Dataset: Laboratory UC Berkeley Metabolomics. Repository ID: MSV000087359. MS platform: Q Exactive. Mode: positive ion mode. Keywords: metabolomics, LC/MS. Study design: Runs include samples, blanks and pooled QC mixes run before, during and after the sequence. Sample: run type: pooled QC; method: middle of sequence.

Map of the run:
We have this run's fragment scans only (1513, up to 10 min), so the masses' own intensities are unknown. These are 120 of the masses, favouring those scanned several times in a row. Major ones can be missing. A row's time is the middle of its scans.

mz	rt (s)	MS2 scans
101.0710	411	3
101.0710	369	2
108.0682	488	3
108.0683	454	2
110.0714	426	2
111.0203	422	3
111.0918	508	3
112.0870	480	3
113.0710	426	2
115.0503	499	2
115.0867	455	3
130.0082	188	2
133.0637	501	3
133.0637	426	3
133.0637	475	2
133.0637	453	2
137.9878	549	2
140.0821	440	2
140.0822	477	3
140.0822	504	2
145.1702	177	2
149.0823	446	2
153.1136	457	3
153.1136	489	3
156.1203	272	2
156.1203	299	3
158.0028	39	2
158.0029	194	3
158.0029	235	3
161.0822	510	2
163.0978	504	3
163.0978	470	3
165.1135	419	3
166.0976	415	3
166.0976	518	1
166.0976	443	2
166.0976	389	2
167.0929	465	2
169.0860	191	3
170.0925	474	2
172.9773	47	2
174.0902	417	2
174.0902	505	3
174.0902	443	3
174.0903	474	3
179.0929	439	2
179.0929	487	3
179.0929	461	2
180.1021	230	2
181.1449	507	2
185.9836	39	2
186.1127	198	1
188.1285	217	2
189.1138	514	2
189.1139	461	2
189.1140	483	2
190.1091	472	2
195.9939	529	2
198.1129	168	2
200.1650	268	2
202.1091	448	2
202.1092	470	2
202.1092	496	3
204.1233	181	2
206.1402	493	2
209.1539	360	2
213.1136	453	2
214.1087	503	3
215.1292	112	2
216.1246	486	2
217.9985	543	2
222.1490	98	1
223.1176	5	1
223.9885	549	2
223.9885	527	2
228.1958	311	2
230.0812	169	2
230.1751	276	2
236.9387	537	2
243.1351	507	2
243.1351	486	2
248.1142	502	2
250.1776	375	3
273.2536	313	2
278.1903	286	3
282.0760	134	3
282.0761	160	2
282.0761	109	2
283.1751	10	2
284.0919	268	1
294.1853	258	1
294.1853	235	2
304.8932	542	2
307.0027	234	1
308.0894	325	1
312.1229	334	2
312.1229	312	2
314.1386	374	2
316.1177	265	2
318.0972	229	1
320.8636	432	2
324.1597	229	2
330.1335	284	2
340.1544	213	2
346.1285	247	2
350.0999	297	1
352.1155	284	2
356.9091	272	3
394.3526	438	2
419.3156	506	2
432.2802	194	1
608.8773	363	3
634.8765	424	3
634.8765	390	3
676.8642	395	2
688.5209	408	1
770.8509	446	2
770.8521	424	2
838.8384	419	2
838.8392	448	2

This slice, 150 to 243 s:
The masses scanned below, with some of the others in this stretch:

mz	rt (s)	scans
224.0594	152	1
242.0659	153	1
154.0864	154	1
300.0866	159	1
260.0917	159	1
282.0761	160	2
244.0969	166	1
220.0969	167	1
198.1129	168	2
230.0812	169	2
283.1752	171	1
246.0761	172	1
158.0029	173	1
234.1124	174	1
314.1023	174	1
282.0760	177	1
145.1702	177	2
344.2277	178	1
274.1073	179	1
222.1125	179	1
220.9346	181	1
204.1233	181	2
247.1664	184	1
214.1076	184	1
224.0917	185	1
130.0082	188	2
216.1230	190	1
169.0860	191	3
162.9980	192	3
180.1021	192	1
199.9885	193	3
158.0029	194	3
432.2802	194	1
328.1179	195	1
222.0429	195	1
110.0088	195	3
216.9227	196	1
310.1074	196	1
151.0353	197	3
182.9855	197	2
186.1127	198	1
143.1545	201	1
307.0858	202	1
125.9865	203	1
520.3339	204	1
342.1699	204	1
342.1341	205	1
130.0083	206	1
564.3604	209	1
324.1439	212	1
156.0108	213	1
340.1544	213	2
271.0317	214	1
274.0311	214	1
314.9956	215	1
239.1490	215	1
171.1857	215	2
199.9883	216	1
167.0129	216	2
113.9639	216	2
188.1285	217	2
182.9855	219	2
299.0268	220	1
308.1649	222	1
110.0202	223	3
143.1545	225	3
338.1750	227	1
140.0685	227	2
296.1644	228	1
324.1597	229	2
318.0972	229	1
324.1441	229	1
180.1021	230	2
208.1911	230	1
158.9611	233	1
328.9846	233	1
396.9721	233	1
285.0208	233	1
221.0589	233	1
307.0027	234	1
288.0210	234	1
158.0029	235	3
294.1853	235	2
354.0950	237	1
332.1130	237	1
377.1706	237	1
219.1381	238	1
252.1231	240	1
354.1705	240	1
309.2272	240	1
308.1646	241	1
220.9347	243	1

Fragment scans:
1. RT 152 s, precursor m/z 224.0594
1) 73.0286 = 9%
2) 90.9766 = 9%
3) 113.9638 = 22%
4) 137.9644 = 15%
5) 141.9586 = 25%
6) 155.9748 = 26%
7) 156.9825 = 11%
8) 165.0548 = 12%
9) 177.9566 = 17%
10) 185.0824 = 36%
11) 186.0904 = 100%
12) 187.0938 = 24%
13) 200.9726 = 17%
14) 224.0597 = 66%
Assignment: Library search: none. Formula: undetermined. Fragments with one fitting formula: 73.0286 C3H5O2+.

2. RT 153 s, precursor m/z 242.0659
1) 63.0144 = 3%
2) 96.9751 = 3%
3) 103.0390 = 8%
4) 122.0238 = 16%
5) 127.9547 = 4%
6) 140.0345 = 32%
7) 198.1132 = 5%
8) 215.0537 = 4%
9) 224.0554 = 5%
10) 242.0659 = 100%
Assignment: Ion C10H12NO6+, likely [M+H]+ of C10H11NO6; structure open. (p = 0.90).
Fragment ions:
  242.0659 C10H12NO6+ (precursor)
  224.0554 C10H10NO5+
  140.0345 C6H6NO3+
  122.0238 C6H4NO2+
  103.0390 C4H7O3+

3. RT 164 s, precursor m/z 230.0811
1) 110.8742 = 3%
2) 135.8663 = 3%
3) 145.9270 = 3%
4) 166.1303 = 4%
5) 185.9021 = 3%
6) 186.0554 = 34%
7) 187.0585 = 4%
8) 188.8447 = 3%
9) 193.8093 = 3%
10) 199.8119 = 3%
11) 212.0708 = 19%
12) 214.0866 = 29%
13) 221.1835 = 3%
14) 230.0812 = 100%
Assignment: Composition C13H12NO3+; not identified further. A better scan would help confirm this. (p = 0.98).
Fragment ions:
  230.0812 C13H12NO3+ (precursor)
  212.0708 C13H10NO2+
  186.0554 C11H8NO2+

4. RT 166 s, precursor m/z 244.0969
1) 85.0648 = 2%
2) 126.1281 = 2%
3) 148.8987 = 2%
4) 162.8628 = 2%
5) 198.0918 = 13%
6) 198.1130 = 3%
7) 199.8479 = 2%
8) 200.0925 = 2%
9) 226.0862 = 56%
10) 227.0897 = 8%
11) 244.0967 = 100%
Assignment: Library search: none. Ranked ion formulas (unconfirmed): C14H14NO3+ 0.97. Top candidate: [M+H]+ of C14H13NO3. Under C14H14NO3+: fragments: 226.0862 C14H12NO2+, 198.0918 C13H12NO+. Losses from the precursor: H2O to 226.0862, CH2O2 to 198.0918.

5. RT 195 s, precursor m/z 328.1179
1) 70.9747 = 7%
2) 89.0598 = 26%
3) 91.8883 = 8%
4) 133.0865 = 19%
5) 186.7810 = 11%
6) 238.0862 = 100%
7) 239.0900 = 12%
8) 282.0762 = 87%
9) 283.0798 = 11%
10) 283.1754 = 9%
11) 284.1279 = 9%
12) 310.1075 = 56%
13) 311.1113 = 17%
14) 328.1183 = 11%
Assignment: Ion C18H18NO5+, likely [M+H]+ of C18H17NO5; structure open. (p = 0.75).
Fragment ions:
  328.1183 C18H18NO5+ (precursor)
  310.1075 C18H16NO4+
  284.1279 C17H18NO3+
  282.0762 C16H12NO4+
  238.0862 C15H12NO2+

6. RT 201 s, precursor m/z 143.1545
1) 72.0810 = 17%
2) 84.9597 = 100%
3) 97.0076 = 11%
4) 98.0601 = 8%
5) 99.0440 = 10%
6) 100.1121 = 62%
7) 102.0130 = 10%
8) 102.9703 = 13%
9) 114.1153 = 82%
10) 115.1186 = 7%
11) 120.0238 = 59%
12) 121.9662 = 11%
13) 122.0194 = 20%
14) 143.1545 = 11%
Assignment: Ion C8H19N2+, likely [M+H]+ of C8H18N2; structure open. Some main peaks are unassigned, so the spectrum may be mixed.

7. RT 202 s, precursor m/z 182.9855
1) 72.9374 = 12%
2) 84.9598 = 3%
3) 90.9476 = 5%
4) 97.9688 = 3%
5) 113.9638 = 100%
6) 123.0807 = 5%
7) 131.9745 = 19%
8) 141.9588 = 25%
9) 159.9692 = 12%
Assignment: Reads as inorganic or metal-containing ion. (p = 0.80)

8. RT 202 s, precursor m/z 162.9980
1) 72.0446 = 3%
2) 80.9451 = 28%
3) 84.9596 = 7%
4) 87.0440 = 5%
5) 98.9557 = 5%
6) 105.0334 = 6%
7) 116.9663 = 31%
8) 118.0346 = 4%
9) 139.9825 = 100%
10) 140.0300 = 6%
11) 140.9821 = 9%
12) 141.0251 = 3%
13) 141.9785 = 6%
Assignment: Reads as inorganic or metal-containing ion. (p = 0.80)

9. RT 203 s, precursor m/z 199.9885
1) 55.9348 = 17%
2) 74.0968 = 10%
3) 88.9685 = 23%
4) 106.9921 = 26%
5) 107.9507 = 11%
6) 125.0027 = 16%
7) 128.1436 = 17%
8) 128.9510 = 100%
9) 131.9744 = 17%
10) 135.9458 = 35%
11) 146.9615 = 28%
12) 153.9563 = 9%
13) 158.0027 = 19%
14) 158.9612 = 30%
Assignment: Reads as inorganic or metal-containing ion. (p = 0.80)

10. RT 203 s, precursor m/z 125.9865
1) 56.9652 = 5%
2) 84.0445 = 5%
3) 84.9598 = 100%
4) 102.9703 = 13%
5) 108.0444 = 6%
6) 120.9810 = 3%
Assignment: Probably not a sample metabolite as such: calcium adduct ion, CaC3H4NO2+. (p = 0.65)

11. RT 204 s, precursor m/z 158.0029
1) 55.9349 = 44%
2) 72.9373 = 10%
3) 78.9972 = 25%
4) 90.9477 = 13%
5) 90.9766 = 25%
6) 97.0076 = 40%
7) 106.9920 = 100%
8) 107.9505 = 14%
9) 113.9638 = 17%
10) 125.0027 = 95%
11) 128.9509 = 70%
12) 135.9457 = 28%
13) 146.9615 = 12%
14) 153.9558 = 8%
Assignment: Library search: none. Formula: undetermined.

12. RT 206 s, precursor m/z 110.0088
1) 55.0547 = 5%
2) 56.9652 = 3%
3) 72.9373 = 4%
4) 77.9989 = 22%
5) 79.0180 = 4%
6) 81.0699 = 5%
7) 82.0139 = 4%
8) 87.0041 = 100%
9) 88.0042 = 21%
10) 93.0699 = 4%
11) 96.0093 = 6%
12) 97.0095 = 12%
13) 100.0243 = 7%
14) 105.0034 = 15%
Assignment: Probably not a sample metabolite as such: magnesium adduct ion, MgC3H4NO2+. (p = 0.94)

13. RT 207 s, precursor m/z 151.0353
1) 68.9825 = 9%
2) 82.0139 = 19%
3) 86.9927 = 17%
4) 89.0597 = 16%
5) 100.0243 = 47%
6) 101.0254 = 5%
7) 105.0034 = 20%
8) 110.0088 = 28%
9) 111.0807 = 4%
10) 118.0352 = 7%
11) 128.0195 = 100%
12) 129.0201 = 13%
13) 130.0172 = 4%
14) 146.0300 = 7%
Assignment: Probably not a sample metabolite as such: magnesium adduct ion, MgC5H7N2O2+. (p = 0.79)

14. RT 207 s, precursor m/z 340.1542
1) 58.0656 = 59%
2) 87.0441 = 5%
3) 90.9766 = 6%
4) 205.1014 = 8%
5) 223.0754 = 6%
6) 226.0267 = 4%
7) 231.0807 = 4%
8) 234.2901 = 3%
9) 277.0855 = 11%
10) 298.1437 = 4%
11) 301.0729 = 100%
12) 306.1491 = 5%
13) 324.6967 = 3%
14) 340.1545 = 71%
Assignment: Tentative composition C20H22NO4+.

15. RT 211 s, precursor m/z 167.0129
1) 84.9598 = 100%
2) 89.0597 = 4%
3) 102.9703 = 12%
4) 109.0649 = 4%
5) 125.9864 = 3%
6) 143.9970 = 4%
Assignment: Reads as inorganic or metal-containing ion. (p = 0.80)

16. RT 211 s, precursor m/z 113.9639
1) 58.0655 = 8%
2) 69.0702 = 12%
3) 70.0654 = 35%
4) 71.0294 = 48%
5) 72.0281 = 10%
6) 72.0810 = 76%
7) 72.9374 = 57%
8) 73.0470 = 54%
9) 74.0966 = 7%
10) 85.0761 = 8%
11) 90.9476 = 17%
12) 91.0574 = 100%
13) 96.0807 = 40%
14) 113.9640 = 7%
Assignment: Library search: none. Formula: undetermined.

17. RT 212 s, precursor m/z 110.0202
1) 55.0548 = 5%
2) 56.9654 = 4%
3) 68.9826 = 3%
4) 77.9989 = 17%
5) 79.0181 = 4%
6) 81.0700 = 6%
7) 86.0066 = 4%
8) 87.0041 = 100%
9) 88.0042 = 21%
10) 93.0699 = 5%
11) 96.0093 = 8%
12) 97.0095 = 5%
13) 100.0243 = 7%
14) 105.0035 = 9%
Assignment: Reads as inorganic or metal-containing ion. (p = 0.91)

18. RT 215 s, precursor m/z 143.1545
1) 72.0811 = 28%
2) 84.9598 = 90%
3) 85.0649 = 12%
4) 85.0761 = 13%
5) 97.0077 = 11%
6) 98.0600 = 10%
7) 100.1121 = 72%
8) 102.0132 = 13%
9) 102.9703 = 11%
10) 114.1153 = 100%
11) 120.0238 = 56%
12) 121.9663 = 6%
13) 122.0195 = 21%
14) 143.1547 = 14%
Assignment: Ion C8H19N2+, likely [M+H]+ of C8H18N2; structure open.

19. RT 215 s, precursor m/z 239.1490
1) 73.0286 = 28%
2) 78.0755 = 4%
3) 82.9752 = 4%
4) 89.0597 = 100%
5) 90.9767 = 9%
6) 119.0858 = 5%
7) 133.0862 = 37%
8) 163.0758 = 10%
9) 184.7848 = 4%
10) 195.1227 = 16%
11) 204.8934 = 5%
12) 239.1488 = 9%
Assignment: Tentatively pentaethylene glycol, OCCOCCOCCOCCOCCO (C10H22O6, [M+H]+). (p = 0.67). Likely class: Organooxygen compounds.
Possible structures for C10H22O6 [M+H]+ (probability):
  pentaethylene glycol, OCCOCCOCCOCCOCCO: 0.67
  none of these: 0.33
Fragment ions:
  239.1488 C10H23O6+ (precursor)
  195.1227 C8H19O5+
  133.0862 C6H13O3+
  119.0858 C9H11+
  89.0597 C4H9O2+
  73.0286 C3H5O2+

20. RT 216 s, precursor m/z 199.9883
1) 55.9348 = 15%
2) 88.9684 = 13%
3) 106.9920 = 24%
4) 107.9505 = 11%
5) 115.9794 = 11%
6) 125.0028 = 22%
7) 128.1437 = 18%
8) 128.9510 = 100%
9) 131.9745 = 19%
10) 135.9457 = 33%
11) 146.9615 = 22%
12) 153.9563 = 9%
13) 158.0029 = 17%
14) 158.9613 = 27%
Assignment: Reads as inorganic or metal-containing ion. (p = 0.80)

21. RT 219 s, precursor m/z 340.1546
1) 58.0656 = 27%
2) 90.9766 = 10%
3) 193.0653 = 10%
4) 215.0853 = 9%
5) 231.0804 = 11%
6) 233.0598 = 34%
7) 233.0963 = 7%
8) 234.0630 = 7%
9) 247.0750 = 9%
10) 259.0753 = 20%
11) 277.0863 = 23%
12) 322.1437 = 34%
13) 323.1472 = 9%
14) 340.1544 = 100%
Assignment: Ion C20H22NO4+, likely [M+H]+ of C20H21NO4; structure open. (p = 0.92).
Fragment ions:
  340.1544 C20H22NO4+ (precursor)
  322.1437 C20H20NO3+
  277.0863 C18H13O3+
  259.0753 C18H11O2+
  247.0750 C17H11O2+
  233.0963 C17H13O+
  231.0804 C17H11O+
  215.0853 C17H11+
  193.0653 C14H9O+
  58.0656 C3H8N+

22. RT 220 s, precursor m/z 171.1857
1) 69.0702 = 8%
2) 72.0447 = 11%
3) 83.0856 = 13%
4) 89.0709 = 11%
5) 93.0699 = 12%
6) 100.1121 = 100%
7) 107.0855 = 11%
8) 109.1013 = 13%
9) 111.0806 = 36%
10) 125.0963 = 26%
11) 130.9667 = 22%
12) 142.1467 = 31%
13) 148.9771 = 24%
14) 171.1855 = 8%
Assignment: Ion C10H23N2+, likely [M+H]+ of C10H22N2; structure open. (p = 0.85).
Fragment ions:
  171.1855 C10H23N2+ (precursor)
  100.1121 C6H14N+
  93.0699 C7H9+
  83.0856 C6H11+
  69.0702 C5H9+

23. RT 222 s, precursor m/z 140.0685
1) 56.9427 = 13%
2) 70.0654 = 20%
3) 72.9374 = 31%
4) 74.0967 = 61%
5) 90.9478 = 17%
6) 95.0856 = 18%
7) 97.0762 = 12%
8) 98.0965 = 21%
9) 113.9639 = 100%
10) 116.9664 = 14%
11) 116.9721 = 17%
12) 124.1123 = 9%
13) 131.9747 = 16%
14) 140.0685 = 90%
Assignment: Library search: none. Formula: undetermined. Fragments with one fitting formula: 70.0654 C4H8N+.

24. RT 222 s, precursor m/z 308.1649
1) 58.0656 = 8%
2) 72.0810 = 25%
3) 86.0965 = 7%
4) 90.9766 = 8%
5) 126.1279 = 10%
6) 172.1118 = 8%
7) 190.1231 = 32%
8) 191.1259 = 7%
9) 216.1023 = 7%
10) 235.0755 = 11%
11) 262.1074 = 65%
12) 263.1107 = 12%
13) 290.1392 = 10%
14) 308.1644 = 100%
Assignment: Tentative composition C20H22NO2+. (p = 0.51).
Fragment ions:
  308.1644 C20H22NO2+ (precursor)
  235.0755 C16H11O2+
  216.1023 C13H14NO2+
  190.1231 C12H16NO+
  172.1118 C12H14N+
  126.1279 C8H16N+
  86.0965 C5H12N+
  72.0810 C4H10N+
  58.0656 C3H8N+

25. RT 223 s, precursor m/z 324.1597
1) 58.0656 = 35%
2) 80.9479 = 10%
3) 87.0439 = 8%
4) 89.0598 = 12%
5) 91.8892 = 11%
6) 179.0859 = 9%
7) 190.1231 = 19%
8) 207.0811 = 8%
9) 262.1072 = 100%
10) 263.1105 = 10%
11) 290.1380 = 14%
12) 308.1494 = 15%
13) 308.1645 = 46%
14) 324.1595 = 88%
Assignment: Composition C20H22NO3+; not identified further. A better scan would help confirm this.

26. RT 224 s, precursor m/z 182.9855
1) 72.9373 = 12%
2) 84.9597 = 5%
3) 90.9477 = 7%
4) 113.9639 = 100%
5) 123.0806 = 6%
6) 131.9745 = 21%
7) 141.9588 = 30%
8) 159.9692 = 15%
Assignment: Reads as inorganic or metal-containing ion. (p = 0.80)

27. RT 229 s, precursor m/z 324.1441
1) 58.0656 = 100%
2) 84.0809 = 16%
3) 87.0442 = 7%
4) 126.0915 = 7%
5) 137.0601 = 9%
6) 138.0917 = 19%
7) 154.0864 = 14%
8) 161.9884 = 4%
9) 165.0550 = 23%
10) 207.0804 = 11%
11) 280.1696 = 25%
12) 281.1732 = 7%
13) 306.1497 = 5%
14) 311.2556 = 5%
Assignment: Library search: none. Ranked ion formulas (unconfirmed): C16H22NO6+ 0.86. Under C16H22NO6+: assigned ions: 207.0804 C15H11O+, 165.0550 C9H9O3+, 154.0864 C8H12NO2+, 137.0601 C8H9O2+, 87.0442 C4H7O2+.

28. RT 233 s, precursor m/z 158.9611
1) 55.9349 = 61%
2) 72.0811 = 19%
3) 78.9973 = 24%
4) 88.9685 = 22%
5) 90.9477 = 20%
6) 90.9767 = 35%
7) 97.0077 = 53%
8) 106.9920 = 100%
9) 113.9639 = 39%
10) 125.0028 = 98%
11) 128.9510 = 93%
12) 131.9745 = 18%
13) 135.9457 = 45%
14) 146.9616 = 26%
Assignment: Reads as inorganic or metal-containing ion. (p = 0.80)

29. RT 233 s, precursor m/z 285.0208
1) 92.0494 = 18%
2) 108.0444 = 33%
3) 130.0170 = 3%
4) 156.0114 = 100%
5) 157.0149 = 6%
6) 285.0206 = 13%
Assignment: Sulfachloropyridazine, C10H9ClN4O2S, [M+H]+, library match (level 2). SMILES Nc1ccc(S(=O)(=O)Nc2ccc(Cl)nn2)cc1 Alternative with the same formula: Sulfaclozine (Nc1ccc(S(=O)(=O)Nc2cncc(Cl)n2)cc1). Belongs to Benzenoids / Benzene and substituted derivatives.
Fragment ions:
  285.0206 C10H10ClN4O2S+ (precursor)
  156.0114 C6H6NO2S+
  130.0170 C4H5ClN3+
  108.0444 C6H6NO+
  92.0494 C6H6N+

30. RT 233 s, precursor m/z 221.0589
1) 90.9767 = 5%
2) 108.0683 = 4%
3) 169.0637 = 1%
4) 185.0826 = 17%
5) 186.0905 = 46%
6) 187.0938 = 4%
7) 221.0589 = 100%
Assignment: Ion C10H10ClN4+, likely [M+H]+ of C10H9ClN4; structure open. (p = 0.92).
Possible structures for C10H9ClN4 [M+H]+ (probability):
  4-N-(5-chloropyrimidin-2-yl)benzene-1,4-diamine, Nc1ccc(Nc2ncc(Cl)cn2)cc1: 0.27
  Nc1ccc(Nc2nccc(Cl)n2)cc1 (in silico): 0.12
  4-N-(6-chloropyridazin-3-yl)benzene-1,4-diamine, Nc1ccc(Nc2ccc(Cl)nn2)cc1: 0.03
  none of these: 0.58
Fragment ions:
  221.0589 C10H10ClN4+ (precursor)
  186.0905 C10H10N4+•
  185.0826 C10H9N4+

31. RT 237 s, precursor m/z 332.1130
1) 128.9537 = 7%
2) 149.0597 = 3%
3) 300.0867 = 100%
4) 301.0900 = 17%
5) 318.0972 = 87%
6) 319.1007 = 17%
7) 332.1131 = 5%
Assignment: Ion C17H18NO6+, likely [M+H]+ of C17H17NO6; structure open. (p = 0.95).
Fragment ions:
  332.1131 C17H18NO6+ (precursor)
  318.0972 C16H16NO6+
  300.0867 C16H14NO5+

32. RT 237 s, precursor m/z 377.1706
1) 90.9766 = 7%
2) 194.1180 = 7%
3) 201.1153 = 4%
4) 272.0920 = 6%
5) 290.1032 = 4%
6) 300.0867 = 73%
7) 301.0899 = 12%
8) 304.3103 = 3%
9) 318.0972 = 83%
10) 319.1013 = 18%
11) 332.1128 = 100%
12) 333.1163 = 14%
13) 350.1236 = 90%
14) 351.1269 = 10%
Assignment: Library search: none. Formula: undetermined. Losses from the precursor: C2H7N to 332.1128, C3H9N to 318.0972.

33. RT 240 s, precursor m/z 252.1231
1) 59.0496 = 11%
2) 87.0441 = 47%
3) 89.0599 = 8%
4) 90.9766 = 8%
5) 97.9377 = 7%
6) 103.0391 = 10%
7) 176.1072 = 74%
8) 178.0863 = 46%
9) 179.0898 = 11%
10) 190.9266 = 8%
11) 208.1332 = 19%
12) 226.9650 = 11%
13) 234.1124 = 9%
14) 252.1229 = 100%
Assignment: Ion C13H18NO4+, likely [M+H]+ of C13H17NO4; structure open. (p = 0.93).
Fragment ions:
  252.1229 C13H18NO4+ (precursor)
  234.1124 C13H16NO3+
  208.1332 C12H18NO2+
  178.0863 C10H12NO2+
  176.1072 C11H14NO+
  103.0391 C4H7O3+
  89.0599 C4H9O2+
  87.0441 C4H7O2+
  59.0496 C3H7O+

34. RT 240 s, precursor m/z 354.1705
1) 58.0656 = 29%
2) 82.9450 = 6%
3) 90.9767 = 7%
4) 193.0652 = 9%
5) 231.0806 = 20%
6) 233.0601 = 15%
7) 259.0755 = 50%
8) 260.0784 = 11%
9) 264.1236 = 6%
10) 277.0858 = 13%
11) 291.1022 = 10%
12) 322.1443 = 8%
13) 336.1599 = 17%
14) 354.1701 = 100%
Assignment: Composition C21H24NO4+; not identified further. (p = 0.95).
Fragment ions:
  354.1701 C21H24NO4+ (precursor)
  336.1599 C21H22NO3+
  322.1443 C20H20NO3+
  291.1022 C19H15O3+
  277.0858 C18H13O3+
  264.1236 C14H18NO4+
  259.0755 C18H11O2+
  193.0652 C14H9O+
  58.0656 C3H8N+

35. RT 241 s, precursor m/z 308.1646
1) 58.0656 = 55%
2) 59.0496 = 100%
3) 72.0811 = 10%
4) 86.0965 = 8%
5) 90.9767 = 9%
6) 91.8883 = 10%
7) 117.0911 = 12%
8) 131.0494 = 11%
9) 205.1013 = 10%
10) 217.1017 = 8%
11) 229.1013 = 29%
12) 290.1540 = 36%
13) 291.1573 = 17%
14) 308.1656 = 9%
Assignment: Ion C20H22NO2+, likely [M+H]+ of C20H21NO2; structure open. (p = 0.81). Likely class: Dibenzocycloheptenes.
Fragment ions:
  308.1656 C20H22NO2+ (precursor)
  290.1540 C20H20NO+
  229.1013 C18H13+
  217.1017 C17H13+
  205.1013 C16H13+
  131.0494 C9H7O+
  117.0911 C6H13O2+
  86.0965 C5H12N+
  72.0811 C4H10N+
  59.0496 C3H7O+
  58.0656 C3H8N+

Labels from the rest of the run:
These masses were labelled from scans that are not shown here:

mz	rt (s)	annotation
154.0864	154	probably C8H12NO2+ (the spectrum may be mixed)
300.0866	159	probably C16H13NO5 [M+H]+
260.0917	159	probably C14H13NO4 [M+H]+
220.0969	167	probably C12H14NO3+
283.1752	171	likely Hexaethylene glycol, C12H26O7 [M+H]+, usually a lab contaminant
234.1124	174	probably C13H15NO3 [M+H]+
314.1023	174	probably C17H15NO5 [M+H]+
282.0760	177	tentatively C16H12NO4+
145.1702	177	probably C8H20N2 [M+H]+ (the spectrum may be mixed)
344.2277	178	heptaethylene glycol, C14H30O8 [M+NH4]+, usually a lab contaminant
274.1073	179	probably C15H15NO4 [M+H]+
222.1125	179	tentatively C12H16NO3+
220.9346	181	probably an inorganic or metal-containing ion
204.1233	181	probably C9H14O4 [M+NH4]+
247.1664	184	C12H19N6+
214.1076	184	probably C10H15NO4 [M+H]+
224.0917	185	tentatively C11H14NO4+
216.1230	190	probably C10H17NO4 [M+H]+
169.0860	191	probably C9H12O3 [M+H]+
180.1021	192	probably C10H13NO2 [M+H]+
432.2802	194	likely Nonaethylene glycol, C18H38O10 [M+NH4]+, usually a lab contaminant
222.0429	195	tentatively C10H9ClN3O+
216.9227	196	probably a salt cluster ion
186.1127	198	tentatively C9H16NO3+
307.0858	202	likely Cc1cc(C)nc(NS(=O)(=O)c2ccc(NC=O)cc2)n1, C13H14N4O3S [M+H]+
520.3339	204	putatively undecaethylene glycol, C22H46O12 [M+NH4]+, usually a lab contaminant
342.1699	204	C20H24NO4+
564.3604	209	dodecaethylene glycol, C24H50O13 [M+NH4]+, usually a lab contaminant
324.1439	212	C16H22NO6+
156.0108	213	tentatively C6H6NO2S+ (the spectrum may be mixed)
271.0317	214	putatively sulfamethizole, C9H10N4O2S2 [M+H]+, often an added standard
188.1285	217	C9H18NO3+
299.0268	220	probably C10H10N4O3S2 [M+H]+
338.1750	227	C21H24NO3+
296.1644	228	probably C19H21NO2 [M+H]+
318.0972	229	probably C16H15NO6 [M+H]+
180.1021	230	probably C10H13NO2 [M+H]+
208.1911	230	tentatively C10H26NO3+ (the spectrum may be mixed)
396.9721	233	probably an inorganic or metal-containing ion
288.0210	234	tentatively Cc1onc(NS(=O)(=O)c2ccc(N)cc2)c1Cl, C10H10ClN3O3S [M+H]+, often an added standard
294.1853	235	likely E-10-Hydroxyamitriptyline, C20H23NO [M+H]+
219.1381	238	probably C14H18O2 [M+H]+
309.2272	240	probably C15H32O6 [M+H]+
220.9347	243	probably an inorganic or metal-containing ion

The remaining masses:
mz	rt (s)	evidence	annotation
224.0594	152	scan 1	no label
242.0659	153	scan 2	probably C10H11NO6 [M+H]+
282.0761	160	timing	probably [M+H-H2O]+ of the molecule that gives 300.0866 (C16H13NO5)
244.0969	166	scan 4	no label
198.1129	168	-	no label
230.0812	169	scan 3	probably C13H12NO3+
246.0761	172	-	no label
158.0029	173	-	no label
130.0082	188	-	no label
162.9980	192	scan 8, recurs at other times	probably an inorganic or metal-containing ion (perhaps background, or a peak's tail)
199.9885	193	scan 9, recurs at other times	probably an inorganic or metal-containing ion (perhaps background, or a peak's tail)
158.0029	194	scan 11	no label
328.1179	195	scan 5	probably C18H17NO5 [M+H]+
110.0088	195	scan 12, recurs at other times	probably a magnesium adduct ion (perhaps background, or a peak's tail)
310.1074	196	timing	probably [M+H-H2O]+ of the molecule that gives 328.1179 (C18H17NO5)
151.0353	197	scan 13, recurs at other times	probably a magnesium adduct ion (perhaps background, or a peak's tail)
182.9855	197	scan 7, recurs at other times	probably an inorganic or metal-containing ion (perhaps background, or a peak's tail)
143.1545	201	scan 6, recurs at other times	probably C8H18N2 [M+H]+ (the spectrum may be mixed) (perhaps background, or a peak's tail)
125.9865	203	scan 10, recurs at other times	probably a calcium adduct ion (perhaps background, or a peak's tail)
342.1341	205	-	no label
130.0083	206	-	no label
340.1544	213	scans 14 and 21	probably C20H21NO4 [M+H]+
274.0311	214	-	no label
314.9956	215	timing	probably [M+2Na-H]+ of the molecule that gives 271.0317 (putatively sulfamethizole), often an added standard
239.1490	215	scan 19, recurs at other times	tentatively pentaethylene glycol, C10H22O6 [M+H]+, usually a lab contaminant (perhaps background, or a peak's tail)
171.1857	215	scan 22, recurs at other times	probably C10H22N2 [M+H]+ (perhaps background, or a peak's tail)
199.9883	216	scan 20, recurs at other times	probably an inorganic or metal-containing ion (perhaps background, or a peak's tail)
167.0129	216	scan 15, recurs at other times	probably an inorganic or metal-containing ion (perhaps background, or a peak's tail)
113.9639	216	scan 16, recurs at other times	no label (perhaps background, or a peak's tail)
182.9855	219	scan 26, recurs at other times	probably an inorganic or metal-containing ion (perhaps background, or a peak's tail)
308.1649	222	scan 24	tentatively C20H22NO2+
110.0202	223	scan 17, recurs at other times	probably an inorganic or metal-containing ion (perhaps background, or a peak's tail)
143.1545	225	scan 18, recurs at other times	probably C8H18N2 [M+H]+ (perhaps background, or a peak's tail)
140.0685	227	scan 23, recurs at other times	no label (perhaps background, or a peak's tail)
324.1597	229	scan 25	probably C20H22NO3+
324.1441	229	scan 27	no label
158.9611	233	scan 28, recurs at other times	probably an inorganic or metal-containing ion (perhaps background, or a peak's tail)
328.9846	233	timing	probably [M+2Na-H]+ of the molecule that gives 285.0208 (putatively Sulfachloropyridazine or an isomer), often an added standard
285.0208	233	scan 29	putatively Sulfachloropyridazine or an isomer, C10H9ClN4O2S [M+H]+, often an added standard
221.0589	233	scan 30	probably C10H9ClN4 [M+H]+
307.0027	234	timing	probably [M+Na]+ of the molecule that gives 285.0208 (putatively Sulfachloropyridazine or an isomer), often an added standard
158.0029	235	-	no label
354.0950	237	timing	probably [M+Na]+ of the molecule that gives 332.1130 (C17H17NO6)
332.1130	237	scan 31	probably C17H17NO6 [M+H]+
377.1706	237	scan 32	no label
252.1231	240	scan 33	probably C13H17NO4 [M+H]+
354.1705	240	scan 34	C21H24NO4+
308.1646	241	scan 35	probably C20H21NO2 [M+H]+

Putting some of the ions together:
- At 159 s, 2 masses probably come from one molecule, C16H13NO5: 300.0866 [M+H]+ and 282.0761 [M+H-H2O]+.
- At 195 s, 2 masses probably come from one molecule, C18H17NO5: 328.1179 [M+H]+ and 310.1074 [M+H-H2O]+.
- At 214 s, 2 masses probably come from one molecule, putatively sulfamethizole (C9H10N4O2S2), often an added standard: 271.0317 [M+H]+ and 314.9956 [M+2Na-H]+.
- At 233 s, 3 masses probably come from one molecule, putatively Sulfachloropyridazine or an isomer (C10H9ClN4O2S), often an added standard: 285.0208 [M+H]+, 307.0027 [M+Na]+ and 328.9846 [M+2Na-H]+.
- At 237 s, 2 masses probably come from one molecule, C17H17NO6: 332.1130 [M+H]+ and 354.0950 [M+Na]+.